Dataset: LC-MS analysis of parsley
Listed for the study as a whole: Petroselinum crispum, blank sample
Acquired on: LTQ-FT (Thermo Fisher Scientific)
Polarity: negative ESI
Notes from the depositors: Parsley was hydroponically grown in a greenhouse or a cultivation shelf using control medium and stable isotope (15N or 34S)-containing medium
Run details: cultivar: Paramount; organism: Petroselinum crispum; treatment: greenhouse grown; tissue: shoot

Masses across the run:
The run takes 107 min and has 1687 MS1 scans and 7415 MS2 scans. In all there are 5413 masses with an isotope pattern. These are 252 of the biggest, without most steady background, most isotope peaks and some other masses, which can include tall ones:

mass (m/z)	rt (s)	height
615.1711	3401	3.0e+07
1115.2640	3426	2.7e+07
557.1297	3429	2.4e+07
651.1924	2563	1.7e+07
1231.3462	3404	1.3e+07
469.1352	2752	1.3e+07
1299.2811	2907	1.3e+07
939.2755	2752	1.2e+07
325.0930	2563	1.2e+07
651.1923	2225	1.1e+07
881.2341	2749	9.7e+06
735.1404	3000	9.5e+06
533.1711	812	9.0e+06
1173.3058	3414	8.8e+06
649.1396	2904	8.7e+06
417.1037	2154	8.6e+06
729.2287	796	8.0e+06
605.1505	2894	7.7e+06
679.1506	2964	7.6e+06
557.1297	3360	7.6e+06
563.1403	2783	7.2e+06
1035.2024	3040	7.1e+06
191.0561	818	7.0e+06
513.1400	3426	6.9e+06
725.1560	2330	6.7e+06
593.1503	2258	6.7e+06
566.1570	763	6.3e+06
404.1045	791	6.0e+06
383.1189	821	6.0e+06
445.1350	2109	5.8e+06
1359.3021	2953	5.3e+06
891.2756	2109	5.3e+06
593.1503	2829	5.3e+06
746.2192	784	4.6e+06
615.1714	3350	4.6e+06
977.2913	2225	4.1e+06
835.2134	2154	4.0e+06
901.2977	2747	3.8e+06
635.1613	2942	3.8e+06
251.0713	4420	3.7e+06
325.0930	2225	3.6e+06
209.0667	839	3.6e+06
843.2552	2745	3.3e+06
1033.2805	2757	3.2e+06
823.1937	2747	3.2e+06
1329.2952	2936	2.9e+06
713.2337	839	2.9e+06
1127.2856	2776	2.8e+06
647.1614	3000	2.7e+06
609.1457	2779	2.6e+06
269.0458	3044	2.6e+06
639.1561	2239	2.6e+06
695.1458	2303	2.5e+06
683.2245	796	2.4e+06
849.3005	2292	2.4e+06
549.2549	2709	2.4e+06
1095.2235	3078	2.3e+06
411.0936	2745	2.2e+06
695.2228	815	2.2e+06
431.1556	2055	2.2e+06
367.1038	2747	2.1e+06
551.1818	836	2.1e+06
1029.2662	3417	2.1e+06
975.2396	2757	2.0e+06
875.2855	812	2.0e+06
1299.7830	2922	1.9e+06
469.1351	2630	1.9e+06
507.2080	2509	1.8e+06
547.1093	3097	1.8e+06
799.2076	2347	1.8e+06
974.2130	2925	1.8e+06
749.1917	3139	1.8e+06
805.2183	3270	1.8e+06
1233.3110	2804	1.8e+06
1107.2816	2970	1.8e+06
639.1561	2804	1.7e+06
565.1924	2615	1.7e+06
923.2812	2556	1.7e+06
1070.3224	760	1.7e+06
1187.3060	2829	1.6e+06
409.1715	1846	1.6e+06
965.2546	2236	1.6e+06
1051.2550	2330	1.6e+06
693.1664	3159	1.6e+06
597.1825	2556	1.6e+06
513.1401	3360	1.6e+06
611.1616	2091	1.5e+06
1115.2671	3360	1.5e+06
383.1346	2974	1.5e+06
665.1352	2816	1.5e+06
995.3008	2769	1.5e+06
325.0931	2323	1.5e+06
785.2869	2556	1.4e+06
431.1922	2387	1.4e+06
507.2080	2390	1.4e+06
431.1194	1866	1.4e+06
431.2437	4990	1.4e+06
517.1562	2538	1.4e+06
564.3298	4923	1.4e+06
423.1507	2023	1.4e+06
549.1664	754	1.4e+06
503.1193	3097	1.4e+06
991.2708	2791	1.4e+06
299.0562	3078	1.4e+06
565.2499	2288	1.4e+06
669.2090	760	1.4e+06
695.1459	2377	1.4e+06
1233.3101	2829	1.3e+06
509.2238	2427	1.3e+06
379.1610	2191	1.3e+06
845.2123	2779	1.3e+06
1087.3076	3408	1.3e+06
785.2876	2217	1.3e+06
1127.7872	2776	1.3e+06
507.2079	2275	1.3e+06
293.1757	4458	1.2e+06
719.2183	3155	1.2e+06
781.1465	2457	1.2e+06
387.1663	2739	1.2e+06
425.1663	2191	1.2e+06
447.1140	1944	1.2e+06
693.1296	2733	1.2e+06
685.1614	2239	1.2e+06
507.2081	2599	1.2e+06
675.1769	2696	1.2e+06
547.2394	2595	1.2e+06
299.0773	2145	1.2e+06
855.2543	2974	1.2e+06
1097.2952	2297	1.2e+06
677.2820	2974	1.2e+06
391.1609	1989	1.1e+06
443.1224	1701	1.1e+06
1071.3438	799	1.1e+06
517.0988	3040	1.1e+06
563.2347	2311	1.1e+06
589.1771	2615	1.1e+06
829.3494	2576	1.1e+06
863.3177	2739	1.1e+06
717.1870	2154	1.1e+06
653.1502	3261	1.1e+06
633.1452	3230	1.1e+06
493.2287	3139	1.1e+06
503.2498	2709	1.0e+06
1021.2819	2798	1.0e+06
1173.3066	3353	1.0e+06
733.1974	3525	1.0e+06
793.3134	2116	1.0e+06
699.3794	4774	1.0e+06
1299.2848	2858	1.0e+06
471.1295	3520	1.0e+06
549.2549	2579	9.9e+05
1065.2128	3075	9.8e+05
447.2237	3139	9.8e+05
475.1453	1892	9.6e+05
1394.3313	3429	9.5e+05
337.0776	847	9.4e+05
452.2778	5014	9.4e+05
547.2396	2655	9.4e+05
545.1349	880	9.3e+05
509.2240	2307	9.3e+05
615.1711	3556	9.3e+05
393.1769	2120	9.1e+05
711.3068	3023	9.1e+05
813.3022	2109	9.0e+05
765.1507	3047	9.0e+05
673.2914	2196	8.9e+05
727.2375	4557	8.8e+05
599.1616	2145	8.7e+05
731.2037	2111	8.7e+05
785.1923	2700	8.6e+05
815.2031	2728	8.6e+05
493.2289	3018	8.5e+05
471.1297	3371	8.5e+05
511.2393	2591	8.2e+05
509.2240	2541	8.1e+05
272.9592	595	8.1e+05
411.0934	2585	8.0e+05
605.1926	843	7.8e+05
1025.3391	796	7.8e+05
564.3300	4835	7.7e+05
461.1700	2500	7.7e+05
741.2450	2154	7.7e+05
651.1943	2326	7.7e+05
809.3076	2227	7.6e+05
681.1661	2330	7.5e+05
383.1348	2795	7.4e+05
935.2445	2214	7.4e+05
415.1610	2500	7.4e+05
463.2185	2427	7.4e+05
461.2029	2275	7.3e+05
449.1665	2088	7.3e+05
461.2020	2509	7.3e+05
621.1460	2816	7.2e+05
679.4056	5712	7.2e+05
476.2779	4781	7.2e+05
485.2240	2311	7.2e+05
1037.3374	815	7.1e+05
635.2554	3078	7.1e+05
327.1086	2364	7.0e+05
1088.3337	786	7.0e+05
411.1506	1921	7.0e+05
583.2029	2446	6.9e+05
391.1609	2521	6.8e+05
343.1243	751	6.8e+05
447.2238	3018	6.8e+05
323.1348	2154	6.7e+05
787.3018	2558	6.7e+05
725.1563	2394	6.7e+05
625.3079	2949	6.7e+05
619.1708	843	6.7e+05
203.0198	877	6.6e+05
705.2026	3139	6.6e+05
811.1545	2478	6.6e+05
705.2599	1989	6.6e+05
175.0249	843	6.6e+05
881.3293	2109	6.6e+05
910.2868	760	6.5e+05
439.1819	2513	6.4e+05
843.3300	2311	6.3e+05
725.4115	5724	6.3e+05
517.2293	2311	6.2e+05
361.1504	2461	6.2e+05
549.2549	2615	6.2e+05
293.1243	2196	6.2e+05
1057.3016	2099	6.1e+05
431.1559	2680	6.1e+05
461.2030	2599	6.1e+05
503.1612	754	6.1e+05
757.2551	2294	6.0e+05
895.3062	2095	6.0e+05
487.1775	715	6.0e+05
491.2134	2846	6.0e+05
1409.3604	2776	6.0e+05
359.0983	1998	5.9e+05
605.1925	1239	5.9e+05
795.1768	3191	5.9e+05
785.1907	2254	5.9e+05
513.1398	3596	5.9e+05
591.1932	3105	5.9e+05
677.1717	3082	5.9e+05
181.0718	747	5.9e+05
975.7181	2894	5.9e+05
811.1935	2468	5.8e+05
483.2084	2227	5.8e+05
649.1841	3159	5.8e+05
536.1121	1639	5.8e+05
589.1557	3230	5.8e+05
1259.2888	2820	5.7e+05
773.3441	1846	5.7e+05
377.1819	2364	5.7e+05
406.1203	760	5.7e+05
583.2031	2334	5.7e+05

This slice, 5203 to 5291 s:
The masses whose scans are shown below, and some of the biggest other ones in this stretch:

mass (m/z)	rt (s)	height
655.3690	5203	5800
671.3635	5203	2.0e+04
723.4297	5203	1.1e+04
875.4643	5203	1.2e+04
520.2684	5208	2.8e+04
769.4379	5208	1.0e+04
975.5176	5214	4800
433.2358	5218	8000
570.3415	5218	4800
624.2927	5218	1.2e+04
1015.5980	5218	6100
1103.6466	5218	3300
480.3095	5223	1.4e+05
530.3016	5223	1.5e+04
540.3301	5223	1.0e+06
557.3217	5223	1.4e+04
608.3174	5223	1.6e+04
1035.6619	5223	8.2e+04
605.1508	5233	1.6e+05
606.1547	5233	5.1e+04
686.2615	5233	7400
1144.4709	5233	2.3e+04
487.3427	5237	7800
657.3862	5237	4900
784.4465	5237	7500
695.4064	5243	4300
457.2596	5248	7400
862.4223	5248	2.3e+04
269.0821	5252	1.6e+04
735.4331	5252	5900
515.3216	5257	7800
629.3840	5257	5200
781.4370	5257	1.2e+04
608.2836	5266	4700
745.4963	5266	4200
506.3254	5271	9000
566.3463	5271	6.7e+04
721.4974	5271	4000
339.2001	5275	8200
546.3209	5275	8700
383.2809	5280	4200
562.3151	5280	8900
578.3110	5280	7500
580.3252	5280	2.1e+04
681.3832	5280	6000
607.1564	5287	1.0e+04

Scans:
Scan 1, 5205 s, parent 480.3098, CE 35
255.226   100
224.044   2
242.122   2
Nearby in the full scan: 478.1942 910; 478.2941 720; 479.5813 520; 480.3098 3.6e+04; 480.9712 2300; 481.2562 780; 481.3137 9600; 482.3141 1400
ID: Tentative composition C23H47NO7P-. A better scan would help confirm this.

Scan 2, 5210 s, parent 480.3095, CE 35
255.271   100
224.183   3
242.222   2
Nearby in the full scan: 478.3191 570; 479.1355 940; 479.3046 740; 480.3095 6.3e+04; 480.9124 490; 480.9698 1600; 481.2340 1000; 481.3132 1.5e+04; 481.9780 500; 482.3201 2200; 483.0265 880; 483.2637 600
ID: Tentative composition C23H47NO7P-. A better scan would help confirm this.

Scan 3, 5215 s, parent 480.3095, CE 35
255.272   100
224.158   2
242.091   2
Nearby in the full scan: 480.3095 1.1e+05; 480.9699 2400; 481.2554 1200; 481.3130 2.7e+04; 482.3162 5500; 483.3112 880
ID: Tentative composition C23H47NO7P-. Much of the strong signal is not assigned to this ion.

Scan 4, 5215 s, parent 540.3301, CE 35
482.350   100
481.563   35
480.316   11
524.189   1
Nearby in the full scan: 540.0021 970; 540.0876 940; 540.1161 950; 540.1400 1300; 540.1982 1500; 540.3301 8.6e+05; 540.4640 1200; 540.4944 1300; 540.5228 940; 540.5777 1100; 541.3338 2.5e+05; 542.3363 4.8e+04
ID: Tentative composition C25H51NO9P-.

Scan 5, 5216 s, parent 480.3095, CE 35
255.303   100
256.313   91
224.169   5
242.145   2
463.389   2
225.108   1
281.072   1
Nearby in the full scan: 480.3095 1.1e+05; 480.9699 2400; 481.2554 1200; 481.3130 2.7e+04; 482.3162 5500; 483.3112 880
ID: Tentative composition C23H47NO7P-. A better scan would help confirm this.

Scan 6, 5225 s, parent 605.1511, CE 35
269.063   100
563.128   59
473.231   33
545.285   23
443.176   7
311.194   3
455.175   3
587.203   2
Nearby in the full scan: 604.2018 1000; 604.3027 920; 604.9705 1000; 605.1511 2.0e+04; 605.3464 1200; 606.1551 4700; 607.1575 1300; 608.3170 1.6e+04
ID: Tentative composition C28H29O15-. A better scan would help confirm this. Much of the strong signal is not assigned to this ion.

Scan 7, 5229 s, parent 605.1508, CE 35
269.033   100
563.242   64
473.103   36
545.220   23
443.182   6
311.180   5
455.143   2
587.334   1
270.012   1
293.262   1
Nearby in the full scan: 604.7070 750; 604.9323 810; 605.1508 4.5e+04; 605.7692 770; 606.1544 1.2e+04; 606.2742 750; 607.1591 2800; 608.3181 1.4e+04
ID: Tentative composition C28H29O15-. A better scan would help confirm this. Much of the strong signal is not assigned to this ion.

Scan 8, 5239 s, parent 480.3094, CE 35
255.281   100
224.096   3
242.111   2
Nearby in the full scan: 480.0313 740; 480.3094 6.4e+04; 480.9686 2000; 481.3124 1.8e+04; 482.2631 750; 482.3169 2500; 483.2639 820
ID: Tentative composition C23H47NO7P-. A better scan would help confirm this. Much of the strong signal is not assigned to this ion.

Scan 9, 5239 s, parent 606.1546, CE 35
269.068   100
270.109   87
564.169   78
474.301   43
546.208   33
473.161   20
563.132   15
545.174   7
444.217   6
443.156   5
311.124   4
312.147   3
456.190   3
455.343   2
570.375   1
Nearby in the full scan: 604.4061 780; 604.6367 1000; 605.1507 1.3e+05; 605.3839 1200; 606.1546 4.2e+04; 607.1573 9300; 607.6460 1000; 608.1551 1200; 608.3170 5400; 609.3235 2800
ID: Tentative composition C28H29O15-. The selected precursor is its M+1 isotope peak.

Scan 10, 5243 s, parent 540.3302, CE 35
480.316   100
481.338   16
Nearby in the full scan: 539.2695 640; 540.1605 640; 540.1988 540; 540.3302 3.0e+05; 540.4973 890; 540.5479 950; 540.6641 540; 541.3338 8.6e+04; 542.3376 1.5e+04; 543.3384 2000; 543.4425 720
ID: Tentative composition C25H51NO9P-.

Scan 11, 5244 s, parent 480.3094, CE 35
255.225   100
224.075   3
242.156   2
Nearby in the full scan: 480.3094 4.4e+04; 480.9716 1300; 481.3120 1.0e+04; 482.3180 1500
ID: Tentative composition C23H47NO7P-. A better scan would help confirm this. Confidence 0.71.
Candidates for C23H48NO7P [M-H]-, with the chance of each: CCCCCCCCCCCCCCCC(=O)OCC(O)COP(=O)(O)OCCN(C)C (11%) | CCCCCCCCCCCCCCCC(=O)OC(COCC)COP(=O)(O)OCCN (4%) | not listed (85%)

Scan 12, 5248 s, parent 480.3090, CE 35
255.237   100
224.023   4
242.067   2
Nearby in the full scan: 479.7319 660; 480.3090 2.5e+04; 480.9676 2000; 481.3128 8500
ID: Tentative composition C23H47NO7P-. Much of the strong signal is not assigned to this ion.

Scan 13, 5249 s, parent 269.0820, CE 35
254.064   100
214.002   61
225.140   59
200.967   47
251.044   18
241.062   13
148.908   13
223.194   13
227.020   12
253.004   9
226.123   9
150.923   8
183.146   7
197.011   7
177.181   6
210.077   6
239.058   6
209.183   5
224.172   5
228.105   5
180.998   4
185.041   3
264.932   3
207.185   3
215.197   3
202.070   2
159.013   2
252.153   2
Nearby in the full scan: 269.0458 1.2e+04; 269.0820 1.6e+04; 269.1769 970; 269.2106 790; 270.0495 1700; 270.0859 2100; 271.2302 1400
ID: Tentative composition C16H13O4-. Much of the strong signal is not assigned to this ion.

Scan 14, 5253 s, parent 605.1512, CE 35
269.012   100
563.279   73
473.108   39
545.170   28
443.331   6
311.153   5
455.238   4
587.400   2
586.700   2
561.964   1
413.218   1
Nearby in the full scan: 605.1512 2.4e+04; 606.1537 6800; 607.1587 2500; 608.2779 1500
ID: Tentative composition C28H29O15-. A better scan would help confirm this.

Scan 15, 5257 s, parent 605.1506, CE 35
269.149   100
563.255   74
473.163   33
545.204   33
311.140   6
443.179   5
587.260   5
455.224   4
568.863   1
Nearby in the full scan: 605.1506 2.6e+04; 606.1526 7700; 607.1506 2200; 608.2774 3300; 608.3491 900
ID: Ion formula C28H29O15-; adduct and structure open. A better scan would help confirm this. Much of the strong signal is not assigned to this ion.

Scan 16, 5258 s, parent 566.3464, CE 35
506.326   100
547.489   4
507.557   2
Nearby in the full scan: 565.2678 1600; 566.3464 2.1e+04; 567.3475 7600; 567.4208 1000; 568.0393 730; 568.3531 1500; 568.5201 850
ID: Tentative composition C27H53NO9P-. Confidence 0.53.
Peak assignments: 506.326 C25H49NO7P-

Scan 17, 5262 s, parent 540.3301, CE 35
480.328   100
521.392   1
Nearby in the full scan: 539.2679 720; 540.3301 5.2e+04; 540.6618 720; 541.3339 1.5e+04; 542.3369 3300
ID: Tentative composition C25H51NO9P-.

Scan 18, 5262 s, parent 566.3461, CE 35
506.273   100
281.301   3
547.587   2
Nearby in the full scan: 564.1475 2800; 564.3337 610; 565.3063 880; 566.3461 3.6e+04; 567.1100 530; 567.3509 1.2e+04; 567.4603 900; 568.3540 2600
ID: Tentative composition C27H53NO9P-. A better scan would help confirm this. Much of the strong signal is not assigned to this ion.

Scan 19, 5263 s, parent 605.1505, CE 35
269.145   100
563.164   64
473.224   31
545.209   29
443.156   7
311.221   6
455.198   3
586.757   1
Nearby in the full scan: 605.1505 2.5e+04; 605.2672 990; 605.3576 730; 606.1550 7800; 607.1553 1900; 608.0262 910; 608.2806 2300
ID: Ion formula C28H29O15-; adduct and structure open. A better scan would help confirm this. Much of the strong signal is not assigned to this ion.

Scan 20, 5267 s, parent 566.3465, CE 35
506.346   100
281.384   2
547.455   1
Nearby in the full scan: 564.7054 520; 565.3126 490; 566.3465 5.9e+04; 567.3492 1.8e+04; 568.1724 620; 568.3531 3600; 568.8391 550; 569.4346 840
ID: Tentative composition C27H53NO9P-. A better scan would help confirm this.

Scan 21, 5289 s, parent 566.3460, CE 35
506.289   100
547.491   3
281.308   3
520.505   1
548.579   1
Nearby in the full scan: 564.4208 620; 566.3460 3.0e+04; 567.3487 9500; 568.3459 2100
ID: Tentative composition C27H53NO9P-. A better scan would help confirm this. Confidence 0.77.
Peak assignments: 506.289 C24H45NO8P-

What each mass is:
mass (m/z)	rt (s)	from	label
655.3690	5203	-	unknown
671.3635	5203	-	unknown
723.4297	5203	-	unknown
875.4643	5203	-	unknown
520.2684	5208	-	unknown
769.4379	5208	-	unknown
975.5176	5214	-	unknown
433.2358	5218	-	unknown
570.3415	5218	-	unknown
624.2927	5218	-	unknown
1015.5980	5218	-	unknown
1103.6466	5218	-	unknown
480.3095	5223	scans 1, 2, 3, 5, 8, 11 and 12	tentatively C23H47NO7P-
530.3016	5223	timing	probably [M+Cl]- of the molecule that gives 540.3301 (tentatively C24H50NO7P)
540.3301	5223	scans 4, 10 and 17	tentatively C25H51NO9P-, which with 530.3016, 557.3217 and 608.3174 fits [M+HCOO]- of C24H50NO7P
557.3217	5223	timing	probably [M+NO3]- of the molecule that gives 540.3301 (tentatively C24H50NO7P)
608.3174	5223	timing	probably [M+HCOO+HCOONa]- of the molecule that gives 540.3301 (tentatively C24H50NO7P)
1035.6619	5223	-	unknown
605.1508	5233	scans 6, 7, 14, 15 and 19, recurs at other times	tentatively C28H29O15- (the spectrum may be mixed) (perhaps background, or a peak's tail)
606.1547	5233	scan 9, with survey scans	probably an isotope peak of 605.1508
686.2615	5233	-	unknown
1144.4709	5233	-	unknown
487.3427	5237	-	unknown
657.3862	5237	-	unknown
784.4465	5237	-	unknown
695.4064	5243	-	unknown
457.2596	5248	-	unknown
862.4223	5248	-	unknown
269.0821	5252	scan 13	tentatively C16H13O4- (the spectrum may be mixed)
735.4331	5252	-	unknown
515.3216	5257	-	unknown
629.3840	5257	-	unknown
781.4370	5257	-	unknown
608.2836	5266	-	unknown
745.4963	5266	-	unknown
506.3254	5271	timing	probably an in-source fragment of the molecule that gives 566.3463 (tentatively C27H53NO9P-)
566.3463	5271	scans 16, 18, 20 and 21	tentatively C27H53NO9P-
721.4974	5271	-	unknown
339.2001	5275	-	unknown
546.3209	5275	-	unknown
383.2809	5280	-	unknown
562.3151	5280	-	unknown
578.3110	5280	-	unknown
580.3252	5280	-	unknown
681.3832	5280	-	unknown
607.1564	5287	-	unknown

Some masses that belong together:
- At 5223 s, 4 masses probably come from one molecule, C24H50NO7P: 540.3301 [M+HCOO]-, 530.3016 [M+Cl]-, 557.3217 [M+NO3]- and 608.3174 [M+HCOO+HCOONa]-.